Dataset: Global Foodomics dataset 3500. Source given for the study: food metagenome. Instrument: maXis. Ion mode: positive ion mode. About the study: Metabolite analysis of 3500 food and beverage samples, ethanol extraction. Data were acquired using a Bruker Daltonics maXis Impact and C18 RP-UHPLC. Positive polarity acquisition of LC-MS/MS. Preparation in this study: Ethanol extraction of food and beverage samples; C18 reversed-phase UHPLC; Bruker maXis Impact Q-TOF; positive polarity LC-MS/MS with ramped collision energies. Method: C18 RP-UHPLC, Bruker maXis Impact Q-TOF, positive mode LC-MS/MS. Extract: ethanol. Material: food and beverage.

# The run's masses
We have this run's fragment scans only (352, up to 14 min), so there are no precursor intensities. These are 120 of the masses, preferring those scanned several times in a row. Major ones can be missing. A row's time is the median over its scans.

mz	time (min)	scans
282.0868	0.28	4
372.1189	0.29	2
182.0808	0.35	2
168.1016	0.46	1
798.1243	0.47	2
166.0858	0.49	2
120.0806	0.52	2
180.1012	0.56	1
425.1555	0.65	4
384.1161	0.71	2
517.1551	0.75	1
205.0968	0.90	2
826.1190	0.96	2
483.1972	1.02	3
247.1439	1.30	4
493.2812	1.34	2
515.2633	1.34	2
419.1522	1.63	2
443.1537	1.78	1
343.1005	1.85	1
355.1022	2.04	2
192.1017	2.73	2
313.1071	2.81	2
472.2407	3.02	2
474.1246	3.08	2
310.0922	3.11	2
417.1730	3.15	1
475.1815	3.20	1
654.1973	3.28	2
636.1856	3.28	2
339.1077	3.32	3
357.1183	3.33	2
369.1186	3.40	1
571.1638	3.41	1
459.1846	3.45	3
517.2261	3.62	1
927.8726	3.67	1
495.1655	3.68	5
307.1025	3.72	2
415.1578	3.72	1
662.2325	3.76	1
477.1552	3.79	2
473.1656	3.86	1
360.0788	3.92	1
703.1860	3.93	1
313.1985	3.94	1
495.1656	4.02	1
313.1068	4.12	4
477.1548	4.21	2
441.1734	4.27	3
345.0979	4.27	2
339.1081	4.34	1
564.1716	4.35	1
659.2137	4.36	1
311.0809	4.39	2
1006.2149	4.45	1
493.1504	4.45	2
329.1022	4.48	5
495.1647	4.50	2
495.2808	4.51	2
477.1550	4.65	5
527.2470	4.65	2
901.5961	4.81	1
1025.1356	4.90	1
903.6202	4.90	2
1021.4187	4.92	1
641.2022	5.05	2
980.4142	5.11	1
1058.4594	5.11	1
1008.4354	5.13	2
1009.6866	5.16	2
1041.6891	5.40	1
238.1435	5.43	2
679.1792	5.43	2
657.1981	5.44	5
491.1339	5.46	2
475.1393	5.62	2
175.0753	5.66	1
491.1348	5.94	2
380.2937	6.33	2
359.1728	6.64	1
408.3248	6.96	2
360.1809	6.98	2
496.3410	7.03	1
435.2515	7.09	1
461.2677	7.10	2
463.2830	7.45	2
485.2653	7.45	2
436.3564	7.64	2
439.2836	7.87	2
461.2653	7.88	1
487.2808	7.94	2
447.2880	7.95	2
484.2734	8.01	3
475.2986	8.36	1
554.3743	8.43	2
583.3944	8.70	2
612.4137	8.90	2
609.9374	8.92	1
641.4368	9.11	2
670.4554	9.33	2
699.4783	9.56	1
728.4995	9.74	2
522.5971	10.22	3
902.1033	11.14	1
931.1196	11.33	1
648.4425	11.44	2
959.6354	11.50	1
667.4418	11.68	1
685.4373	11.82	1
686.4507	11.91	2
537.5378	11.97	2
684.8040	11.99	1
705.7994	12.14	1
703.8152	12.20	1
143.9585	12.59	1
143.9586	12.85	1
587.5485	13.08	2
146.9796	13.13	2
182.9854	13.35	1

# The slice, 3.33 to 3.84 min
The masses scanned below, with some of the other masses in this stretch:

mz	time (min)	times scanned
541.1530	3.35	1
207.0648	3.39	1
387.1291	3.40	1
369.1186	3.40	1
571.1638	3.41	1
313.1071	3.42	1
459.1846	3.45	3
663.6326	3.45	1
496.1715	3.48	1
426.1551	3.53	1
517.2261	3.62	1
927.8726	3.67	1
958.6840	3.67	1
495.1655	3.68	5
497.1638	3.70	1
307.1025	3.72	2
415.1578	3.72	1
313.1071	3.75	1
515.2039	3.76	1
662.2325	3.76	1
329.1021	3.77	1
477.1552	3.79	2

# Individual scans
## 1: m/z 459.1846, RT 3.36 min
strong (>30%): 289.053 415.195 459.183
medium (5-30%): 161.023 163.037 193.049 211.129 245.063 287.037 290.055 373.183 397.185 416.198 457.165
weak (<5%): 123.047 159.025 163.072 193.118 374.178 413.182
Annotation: C19H32NaO11+; most likely C19H32O11 as [M+Na]+. No structure assigned.
Peak assignments: 159.025 C4H8NaO5+; 161.023 C9H5O3+; 163.037 C7H8NaO3+; 163.072 C8H12NaO2+; 193.049 C10H9O4+; 193.118 C10H18NaO2+; 211.129 C10H20NaO3+; 245.063 C8H14NaO7+; 287.037 C9H12NaO9+; 373.183 C16H30NaO8+ (loss of C3H2O3); 397.185 C18H30NaO8+ (loss of CH2O3); 415.195 C18H32NaO9+ (loss of CO2); 459.183 precursor

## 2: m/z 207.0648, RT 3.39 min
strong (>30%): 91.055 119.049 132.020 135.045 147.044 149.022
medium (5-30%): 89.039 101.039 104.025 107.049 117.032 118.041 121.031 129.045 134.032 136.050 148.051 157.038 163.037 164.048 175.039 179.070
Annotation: The ion is C11H11O4+.
Peak assignments: 89.039 C7H5+; 91.055 C7H7+; 101.039 C8H5+; 104.025 C7H4O+•; 107.049 C7H7O+; 117.032 C8H5O+ (loss of C3H6O3); 118.041 C8H6O+•; 119.049 C8H7O+ (loss of C3H4O3); 147.044 C9H7O2+ (loss of C2H4O2); 148.051 C9H8O2+•; 175.039 C10H7O3+ (loss of CH4O); 179.070 C10H11O3+ (loss of CO)

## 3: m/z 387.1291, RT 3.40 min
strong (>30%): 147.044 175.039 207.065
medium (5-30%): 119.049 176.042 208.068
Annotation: C17H23O10+; most likely C17H22O10 as [M+H]+. No structure assigned. Class: Cinnamic acids and derivatives.
Possible structures for C17H22O10 [M+H]+ (probability): COc1cc(C=CC(=O)OCC2OC(O)C(O)C(O)C2O)cc(OC)c1O 0.11; Sinapoylhexoside, COc1cc(C=CC(=O)OC2OC(CO)C(O)C(O)C2O)cc(OC)c1O 0.10; not listed 0.79
Peak assignments: 119.049 C8H7O+; 147.044 C9H7O2+; 175.039 C10H7O3+; 207.065 C11H11O4+

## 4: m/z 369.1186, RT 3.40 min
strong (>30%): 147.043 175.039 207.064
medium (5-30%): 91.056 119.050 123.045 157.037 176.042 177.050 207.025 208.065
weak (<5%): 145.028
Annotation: Elutes with scan 3, and together they fit one molecule, C17H22O10, as [M+H]+ there and [M+H-H2O]+ here. So this ion is probably C17H21O9+.
Peak assignments: 119.050 C8H7O+; 123.045 C7H7O2+; 145.028 C9H5O2+; 147.043 C9H7O2+; 175.039 C10H7O3+; 207.064 C11H11O4+

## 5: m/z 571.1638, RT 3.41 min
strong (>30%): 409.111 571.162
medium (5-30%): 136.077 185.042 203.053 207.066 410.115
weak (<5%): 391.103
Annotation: [M+Na]+ of C23H32O15; probably Sibiricose A6, COc1cc(C=CC(=O)OC2C(O)C(CO)OC2(CO)OC2OC(CO)C(O)C(O)C2O)cc(OC)c1O or a near isomer.
Peak assignments: 185.042 C6H10NaO5+; 203.053 C6H12NaO6+; 207.066 C11H11O4+; 409.111 C17H22NaO10+; 571.162 precursor

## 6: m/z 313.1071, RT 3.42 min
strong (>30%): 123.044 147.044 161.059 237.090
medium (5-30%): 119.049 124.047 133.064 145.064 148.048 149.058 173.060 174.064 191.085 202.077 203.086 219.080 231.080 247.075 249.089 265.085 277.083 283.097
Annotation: Best ion formula, uncertain: C18H17O5+.
Peak assignments: 119.049 C8H7O+; 123.044 C7H7O2+; 133.064 C9H9O+; 145.064 C10H9O+; 147.044 C9H7O2+; 149.058 C9H9O2+; 161.059 C10H9O2+; 173.060 C11H9O2+; 191.085 C15H11+; 203.086 C16H11+; 219.080 C16H11O+ (loss of C2H6O4); 231.080 C17H11O+; 237.090 C16H13O2+ (loss of C2H4O3); 247.075 C17H11O2+; 249.089 C17H13O2+ (loss of CH2O2 + H2O); 265.085 C17H13O3+ (loss of CH4O2); 283.097 C17H15O4+ (loss of CH2O)

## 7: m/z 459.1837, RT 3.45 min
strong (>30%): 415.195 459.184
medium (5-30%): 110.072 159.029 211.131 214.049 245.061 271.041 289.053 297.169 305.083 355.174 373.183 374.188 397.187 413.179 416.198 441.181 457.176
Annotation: C19H32NaO11+; most likely C19H32O11 as [M+Na]+. No structure assigned.
Peak assignments: 159.029 C6H7O5+; 211.131 C10H20NaO3+; 245.061 C17H9O2+; 271.041 C9H12NaO8+; 297.169 C16H25O5+; 305.083 C10H18NaO9+; 373.183 C16H30NaO8+ (loss of C3H2O3); 413.179 C18H30NaO9+ (loss of CH2O2); 415.195 C18H32NaO9+ (loss of CO2)

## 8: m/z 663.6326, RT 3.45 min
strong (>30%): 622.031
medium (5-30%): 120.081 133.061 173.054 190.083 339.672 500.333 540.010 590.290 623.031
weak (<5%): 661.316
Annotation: Fragments with one fitting formula: 173.054 C6H9N2O4+, 120.081 C8H10N+.

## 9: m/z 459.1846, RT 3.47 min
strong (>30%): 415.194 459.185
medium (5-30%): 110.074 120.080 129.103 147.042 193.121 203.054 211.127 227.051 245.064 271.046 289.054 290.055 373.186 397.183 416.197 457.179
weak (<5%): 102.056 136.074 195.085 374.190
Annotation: Losses from the precursor: CO2 to 415.194, C3H2O3 to 373.186. Fragments with one fitting formula: 129.103 C6H13N2O+, 120.080 C8H10N+.

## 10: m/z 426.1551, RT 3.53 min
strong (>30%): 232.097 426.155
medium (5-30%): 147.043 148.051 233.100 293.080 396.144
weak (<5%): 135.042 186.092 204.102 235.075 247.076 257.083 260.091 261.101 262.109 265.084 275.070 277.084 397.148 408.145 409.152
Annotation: Formula only (level 4): C23H23NO7, [M+H]+.
Peak assignments: 147.043 C9H7O2+; 148.051 C9H8O2+•; 186.092 C12H12NO+; 204.102 C12H14NO2+; 232.097 C13H14NO3+; 235.075 C16H11O2+; 247.076 C17H11O2+; 260.091 C14H14NO4+; 261.101 C14H15NO4+•; 262.109 C14H16NO4+; 265.084 C17H13O3+; 275.070 C18H11O3+; 277.084 C18H13O3+; 293.080 C18H13O4+; 396.144 C22H22NO6+ (loss of CH2O); 408.145 C23H22NO6+ (loss of H2O); 426.155 precursor

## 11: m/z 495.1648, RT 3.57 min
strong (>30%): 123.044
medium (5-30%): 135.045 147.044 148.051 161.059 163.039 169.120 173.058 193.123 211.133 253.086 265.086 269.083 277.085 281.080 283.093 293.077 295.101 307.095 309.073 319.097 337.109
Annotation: Tentatively Princepin, OCC1Oc2ccc(C3OCC4C(c5ccc(O)c(O)c5)OCC34)cc2OC1c1ccc(O)c(O)c1 or a related isomer (C27H26O9, [M+H]+).
Possible structures for C27H26O9 [M+H]+ (probability): Princepin, OCC1Oc2ccc(C3OCC4C(c5ccc(O)c(O)c5)OCC34)cc2OC1c1ccc(O)c(O)c1 0.11; OCC1Oc2cc(C3OCC4C(c5ccc(O)c(O)c5)OCC34)ccc2OC1c1ccc(O)c(O)c1 0.05; OCC=Cc1ccc2c(c1)OC(CO)C(c1ccc3c(c1)OC(CO)C(c1ccc(O)c(O)c1)O3)O2 0.04; not listed 0.80
Peak assignments: 123.044 C7H7O2+; 135.045 C8H7O2+; 147.044 C9H7O2+; 148.051 C9H8O2+•; 161.059 C10H9O2+; 163.039 C9H7O3+; 173.058 C11H9O2+; 193.123 C12H17O2+; 211.133 C12H19O3+; 253.086 C16H13O3+; 265.086 C17H13O3+; 277.085 C18H13O3+; 281.080 C17H13O4+; 295.101 C11H19O9+; 307.095 C19H15O4+; 309.073 C18H13O5+; 319.097 C20H15O4+; 337.109 C20H17O5+

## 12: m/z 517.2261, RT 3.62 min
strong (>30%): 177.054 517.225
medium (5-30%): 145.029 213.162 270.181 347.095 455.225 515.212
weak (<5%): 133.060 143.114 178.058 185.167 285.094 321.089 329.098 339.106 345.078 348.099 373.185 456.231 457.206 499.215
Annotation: C22H38NaO12+; most likely C22H38O12 as [M+Na]+. No structure assigned. A better scan would help confirm this.
Peak assignments: 145.029 C9H5O2+; 177.054 C10H9O3+; 285.094 C11H18NaO7+; 339.106 C14H20NaO8+; 345.078 C12H18NaO10+; 455.225 C21H36NaO9+ (loss of CH2O3); 499.215 C22H36NaO11+ (loss of H2O); 517.225 precursor

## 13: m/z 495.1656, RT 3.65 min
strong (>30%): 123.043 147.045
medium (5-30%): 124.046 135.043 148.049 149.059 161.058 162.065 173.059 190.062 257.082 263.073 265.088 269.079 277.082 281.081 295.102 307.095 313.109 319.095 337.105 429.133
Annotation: Tentatively Princepin, OCC1Oc2ccc(C3OCC4C(c5ccc(O)c(O)c5)OCC34)cc2OC1c1ccc(O)c(O)c1 or a related isomer (C27H26O9, [M+H]+).
Possible structures for C27H26O9 [M+H]+ (probability): Princepin, OCC1Oc2ccc(C3OCC4C(c5ccc(O)c(O)c5)OCC34)cc2OC1c1ccc(O)c(O)c1 0.11; OCC1Oc2cc(C3OCC4C(c5ccc(O)c(O)c5)OCC34)ccc2OC1c1ccc(O)c(O)c1 0.05; OCC=Cc1ccc2c(c1)OC(CO)C(c1ccc3c(c1)OC(CO)C(c1ccc(O)c(O)c1)O3)O2 0.04; not listed 0.80
Peak assignments: 123.043 C7H7O2+; 135.043 C8H7O2+; 147.045 C9H7O2+; 149.059 C9H9O2+; 173.059 C11H9O2+; 190.062 C11H10O3+•; 257.082 C15H13O4+; 265.088 C17H13O3+; 269.079 C16H13O4+; 281.081 C17H13O4+; 295.102 C11H19O9+; 307.095 C19H15O4+; 319.095 C20H15O4+; 337.105 C20H17O5+; 429.133 C26H21O6+

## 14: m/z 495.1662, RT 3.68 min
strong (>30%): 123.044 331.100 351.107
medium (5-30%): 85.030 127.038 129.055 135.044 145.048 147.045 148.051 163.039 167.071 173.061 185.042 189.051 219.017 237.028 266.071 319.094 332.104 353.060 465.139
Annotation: C27H27O9+; most likely C27H26O9 as [M+H]+. No structure assigned. A better scan would help confirm this.
Possible structures for C27H26O9 [M+H]+ (probability): Princepin, OCC1Oc2ccc(C3OCC4C(c5ccc(O)c(O)c5)OCC34)cc2OC1c1ccc(O)c(O)c1 0.13; OCC1Oc2cc(C3OCC4C(c5ccc(O)c(O)c5)OCC34)ccc2OC1c1ccc(O)c(O)c1 0.04; OCC=Cc1ccc2c(c1)OC(CO)C(c1ccc3c(c1)OC(CO)C(c1ccc(O)c(O)c1)O3)O2 0.04; not listed 0.79
Peak assignments: 123.044 C7H7O2+; 127.038 C6H7O3+; 129.055 C6H9O3+; 135.044 C8H7O2+; 145.048 C6H9O4+; 147.045 C9H7O2+; 148.051 C9H8O2+•; 163.039 C9H7O3+; 167.071 C9H11O3+; 319.094 C20H15O4+; 331.100 C14H19O9+; 351.107 C17H19O8+

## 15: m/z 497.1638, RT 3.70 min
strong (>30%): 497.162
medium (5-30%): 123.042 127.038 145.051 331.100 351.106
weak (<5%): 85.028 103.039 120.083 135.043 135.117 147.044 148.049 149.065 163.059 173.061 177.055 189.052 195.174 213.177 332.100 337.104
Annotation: Best ion formula, uncertain: C21H30NaO12+.
Peak assignments: 85.028 C4H5O2+; 103.039 C4H7O3+; 123.042 C5H8NaO2+; 127.038 C6H7O3+; 135.043 C8H7O2+; 135.117 C10H15+; 145.051 C6H9O4+; 147.044 C9H7O2+; 163.059 C6H11O5+; 177.055 C10H9O3+; 189.052 C9H10NaO3+; 195.174 C13H23O+; 351.106 C15H20NaO8+; 497.162 precursor

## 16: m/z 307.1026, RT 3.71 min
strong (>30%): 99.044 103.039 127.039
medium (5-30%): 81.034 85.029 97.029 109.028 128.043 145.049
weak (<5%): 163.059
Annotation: The ion is C12H19O9+.
Peak assignments: 81.034 C5H5O+; 85.029 C4H5O2+; 97.029 C5H5O2+; 99.044 C5H7O2+; 103.039 C4H7O3+; 109.028 C6H5O2+; 127.039 C6H7O3+; 145.049 C6H9O4+; 163.059 C6H11O5+

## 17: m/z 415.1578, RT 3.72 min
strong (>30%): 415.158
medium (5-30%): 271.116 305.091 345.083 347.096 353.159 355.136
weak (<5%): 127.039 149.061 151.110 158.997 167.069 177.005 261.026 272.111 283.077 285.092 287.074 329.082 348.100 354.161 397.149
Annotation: C17H28NaO10+; most likely C17H28O10 as [M+Na]+. No structure assigned.
Possible structures for C17H28O10 [M+Na]+ (probability): CC(C)=CCOC1OC(COC(=O)CC(C)(O)CC(=O)O)C(O)C(O)C1O (in silico) 0.06; C=CC(C)(C)OC1OC(COC(=O)CC(C)(O)CC(=O)O)C(O)C(O)C1O (in silico) 0.05; not listed 0.89
Peak assignments: 127.039 C6H7O3+; 151.110 C10H15O+; 167.069 C9H11O3+; 283.077 C11H16NaO7+; 285.092 C11H18NaO7+; 329.082 C12H18NaO9+ (loss of C5H10O); 353.159 C16H26NaO7+ (loss of CH2O3); 355.136 C15H24NaO8+ (loss of C2H4O2); 397.149 C17H26NaO9+ (loss of H2O); 415.158 precursor

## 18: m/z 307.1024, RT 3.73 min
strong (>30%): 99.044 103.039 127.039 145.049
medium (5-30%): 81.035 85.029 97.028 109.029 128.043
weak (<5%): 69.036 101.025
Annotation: The ion is C12H19O9+.
Peak assignments: 85.029 C4H5O2+; 97.028 C5H5O2+; 99.044 C5H7O2+; 103.039 C4H7O3+; 109.029 C6H5O2+; 127.039 C6H7O3+; 145.049 C6H9O4+

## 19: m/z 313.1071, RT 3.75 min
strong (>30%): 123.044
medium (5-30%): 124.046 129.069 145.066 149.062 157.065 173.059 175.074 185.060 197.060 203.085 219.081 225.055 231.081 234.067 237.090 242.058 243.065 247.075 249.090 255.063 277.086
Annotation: The ion is C18H17O5+.
Peak assignments: 123.044 C7H7O2+; 129.069 C10H9+; 145.066 C10H9O+; 157.065 C11H9O+; 173.059 C11H9O2+; 185.060 C12H9O2+; 197.060 C13H9O2+; 203.085 C16H11+; 219.081 C16H11O+ (loss of C2H6O4); 225.055 C14H9O3+ (loss of C4H8O2); 231.081 C17H11O+; 237.090 C16H13O2+ (loss of C2H4O3); 243.065 C14H11O4+ (loss of C4H6O); 247.075 C17H11O2+; 249.090 C17H13O2+ (loss of CH2O2 + H2O); 255.063 C15H11O4+ (loss of C3H6O); 277.086 C18H13O3+ (loss of 2 H2O)

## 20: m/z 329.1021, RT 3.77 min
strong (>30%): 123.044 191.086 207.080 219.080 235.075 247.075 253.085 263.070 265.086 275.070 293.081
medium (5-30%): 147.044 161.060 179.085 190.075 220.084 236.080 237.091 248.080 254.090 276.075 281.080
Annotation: Tentatively Americanin D, O=CC=Cc1cc(O)c2c(c1)C(CO)C(c1ccc(O)c(O)c1)O2 (C18H16O6, [M+H]+).
Possible structures for C18H16O6 [M+H]+ (probability): Americanin D, O=CC=Cc1cc(O)c2c(c1)C(CO)C(c1ccc(O)c(O)c1)O2 0.60; not listed 0.40
Peak assignments: 123.044 C7H7O2+; 147.044 C9H7O2+; 161.060 C10H9O2+; 179.085 C14H11+; 191.086 C15H11+; 207.080 C15H11O+; 219.080 C16H11O+; 235.075 C16H11O2+ (loss of C2H6O4); 237.091 C16H13O2+ (loss of C2H4O4); 247.075 C17H11O2+; 253.085 C16H13O3+ (loss of C2H4O3); 263.070 C17H11O3+; 265.086 C17H13O3+ (loss of CH2O2 + H2O); 275.070 C18H11O3+ (loss of 3 H2O); 281.080 C17H13O4+ (loss of CH4O2); 293.081 C18H13O4+ (loss of 2 H2O)

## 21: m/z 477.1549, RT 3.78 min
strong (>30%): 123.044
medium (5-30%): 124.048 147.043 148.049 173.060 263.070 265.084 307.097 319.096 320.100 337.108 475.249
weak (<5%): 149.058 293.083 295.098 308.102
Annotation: The ion is C27H25O8+. Another ion of the same compound would help confirm this.
Peak assignments: 123.044 C7H7O2+; 147.043 C9H7O2+; 149.058 C9H9O2+; 173.060 C11H9O2+; 263.070 C17H11O3+; 265.084 C17H13O3+; 293.083 C18H13O4+; 295.098 C18H15O4+; 307.097 C19H15O4+; 319.096 C20H15O4+; 337.108 C20H17O5+

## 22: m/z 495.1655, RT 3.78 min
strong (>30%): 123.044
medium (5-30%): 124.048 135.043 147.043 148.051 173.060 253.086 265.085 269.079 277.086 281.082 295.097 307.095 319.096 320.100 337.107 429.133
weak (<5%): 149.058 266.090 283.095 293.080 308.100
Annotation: Tentatively Princepin, OCC1Oc2ccc(C3OCC4C(c5ccc(O)c(O)c5)OCC34)cc2OC1c1ccc(O)c(O)c1 or a related isomer (C27H26O9, [M+H]+).
Possible structures for C27H26O9 [M+H]+ (probability): Princepin, OCC1Oc2ccc(C3OCC4C(c5ccc(O)c(O)c5)OCC34)cc2OC1c1ccc(O)c(O)c1 0.11; OCC1Oc2cc(C3OCC4C(c5ccc(O)c(O)c5)OCC34)ccc2OC1c1ccc(O)c(O)c1 0.05; OCC=Cc1ccc2c(c1)OC(CO)C(c1ccc3c(c1)OC(CO)C(c1ccc(O)c(O)c1)O3)O2 0.04; not listed 0.80
Peak assignments: 123.044 C7H7O2+; 135.043 C8H7O2+; 147.043 C9H7O2+; 148.051 C9H8O2+•; 173.060 C11H9O2+; 253.086 C16H13O3+; 265.085 C17H13O3+; 269.079 C16H13O4+; 277.086 C18H13O3+; 281.082 C17H13O4+; 283.095 C17H15O4+; 293.080 C18H13O4+; 295.097 C18H15O4+; 307.095 C19H15O4+; 319.096 C20H15O4+; 337.107 C20H17O5+; 429.133 C26H21O6+

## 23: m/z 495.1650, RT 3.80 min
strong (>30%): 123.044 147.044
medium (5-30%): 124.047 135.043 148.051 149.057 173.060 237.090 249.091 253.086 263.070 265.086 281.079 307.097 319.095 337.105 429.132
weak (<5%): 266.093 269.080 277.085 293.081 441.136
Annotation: Tentatively Princepin, OCC1Oc2ccc(C3OCC4C(c5ccc(O)c(O)c5)OCC34)cc2OC1c1ccc(O)c(O)c1 or a related isomer (C27H26O9, [M+H]+).
Possible structures for C27H26O9 [M+H]+ (probability): Princepin, OCC1Oc2ccc(C3OCC4C(c5ccc(O)c(O)c5)OCC34)cc2OC1c1ccc(O)c(O)c1 0.11; OCC1Oc2cc(C3OCC4C(c5ccc(O)c(O)c5)OCC34)ccc2OC1c1ccc(O)c(O)c1 0.05; OCC=Cc1ccc2c(c1)OC(CO)C(c1ccc3c(c1)OC(CO)C(c1ccc(O)c(O)c1)O3)O2 0.04; not listed 0.80
Peak assignments: 123.044 C7H7O2+; 135.043 C8H7O2+; 147.044 C9H7O2+; 148.051 C9H8O2+•; 173.060 C11H9O2+; 237.090 C16H13O2+; 249.091 C17H13O2+; 253.086 C16H13O3+; 263.070 C17H11O3+; 265.086 C17H13O3+; 269.080 C16H13O4+; 277.085 C18H13O3+; 281.079 C17H13O4+; 293.081 C18H13O4+; 307.097 C19H15O4+; 319.095 C20H15O4+; 337.105 C20H17O5+; 429.132 C26H21O6+; 441.136 C27H21O6+ (loss of 3 H2O)

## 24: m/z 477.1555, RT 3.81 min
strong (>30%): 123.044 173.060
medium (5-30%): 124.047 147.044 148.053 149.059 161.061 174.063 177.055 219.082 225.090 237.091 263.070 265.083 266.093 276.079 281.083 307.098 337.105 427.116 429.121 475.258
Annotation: The ion is C27H25O8+. Another ion of the same compound would help confirm this.
Peak assignments: 123.044 C7H7O2+; 147.044 C9H7O2+; 148.053 C9H8O2+•; 149.059 C9H9O2+; 173.060 C11H9O2+; 177.055 C10H9O3+; 225.090 C15H13O2+; 237.091 C16H13O2+; 263.070 C17H11O3+; 307.098 C19H15O4+; 337.105 C20H17O5+; 427.116 C26H19O6+

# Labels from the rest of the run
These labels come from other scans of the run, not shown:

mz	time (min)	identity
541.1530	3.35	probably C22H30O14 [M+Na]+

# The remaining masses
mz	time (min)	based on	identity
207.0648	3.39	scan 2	C11H11O4+
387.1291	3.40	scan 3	probably C17H22O10 [M+H]+
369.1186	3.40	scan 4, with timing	probably [M+H-H2O]+ of the molecule that gives 387.1291 (C17H22O10)
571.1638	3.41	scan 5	likely Sibiricose A6 or an isomer, C23H32O15 [M+Na]+
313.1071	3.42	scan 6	tentatively C18H17O5+
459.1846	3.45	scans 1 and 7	probably C19H32O11 [M+Na]+
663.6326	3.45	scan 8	unlabelled
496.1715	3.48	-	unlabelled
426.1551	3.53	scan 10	probably C23H23NO7 [M+H]+
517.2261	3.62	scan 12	probably C22H38O12 [M+Na]+
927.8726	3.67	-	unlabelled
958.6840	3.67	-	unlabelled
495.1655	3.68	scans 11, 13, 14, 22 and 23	tentatively Princepin or an isomer, C27H26O9 [M+H]+
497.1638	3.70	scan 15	tentatively C21H30NaO12+
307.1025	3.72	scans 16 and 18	C12H19O9+
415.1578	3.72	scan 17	probably C17H28O10 [M+Na]+
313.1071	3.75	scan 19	C18H17O5+
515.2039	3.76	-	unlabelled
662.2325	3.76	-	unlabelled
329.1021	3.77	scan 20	tentatively Americanin D, C18H16O6 [M+H]+
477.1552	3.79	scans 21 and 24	probably C27H25O8+

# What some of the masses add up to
- At 3.40 min, 2 masses probably come from one molecule, C17H22O10: 387.1291 [M+H]+ and 369.1186 [M+H-H2O]+.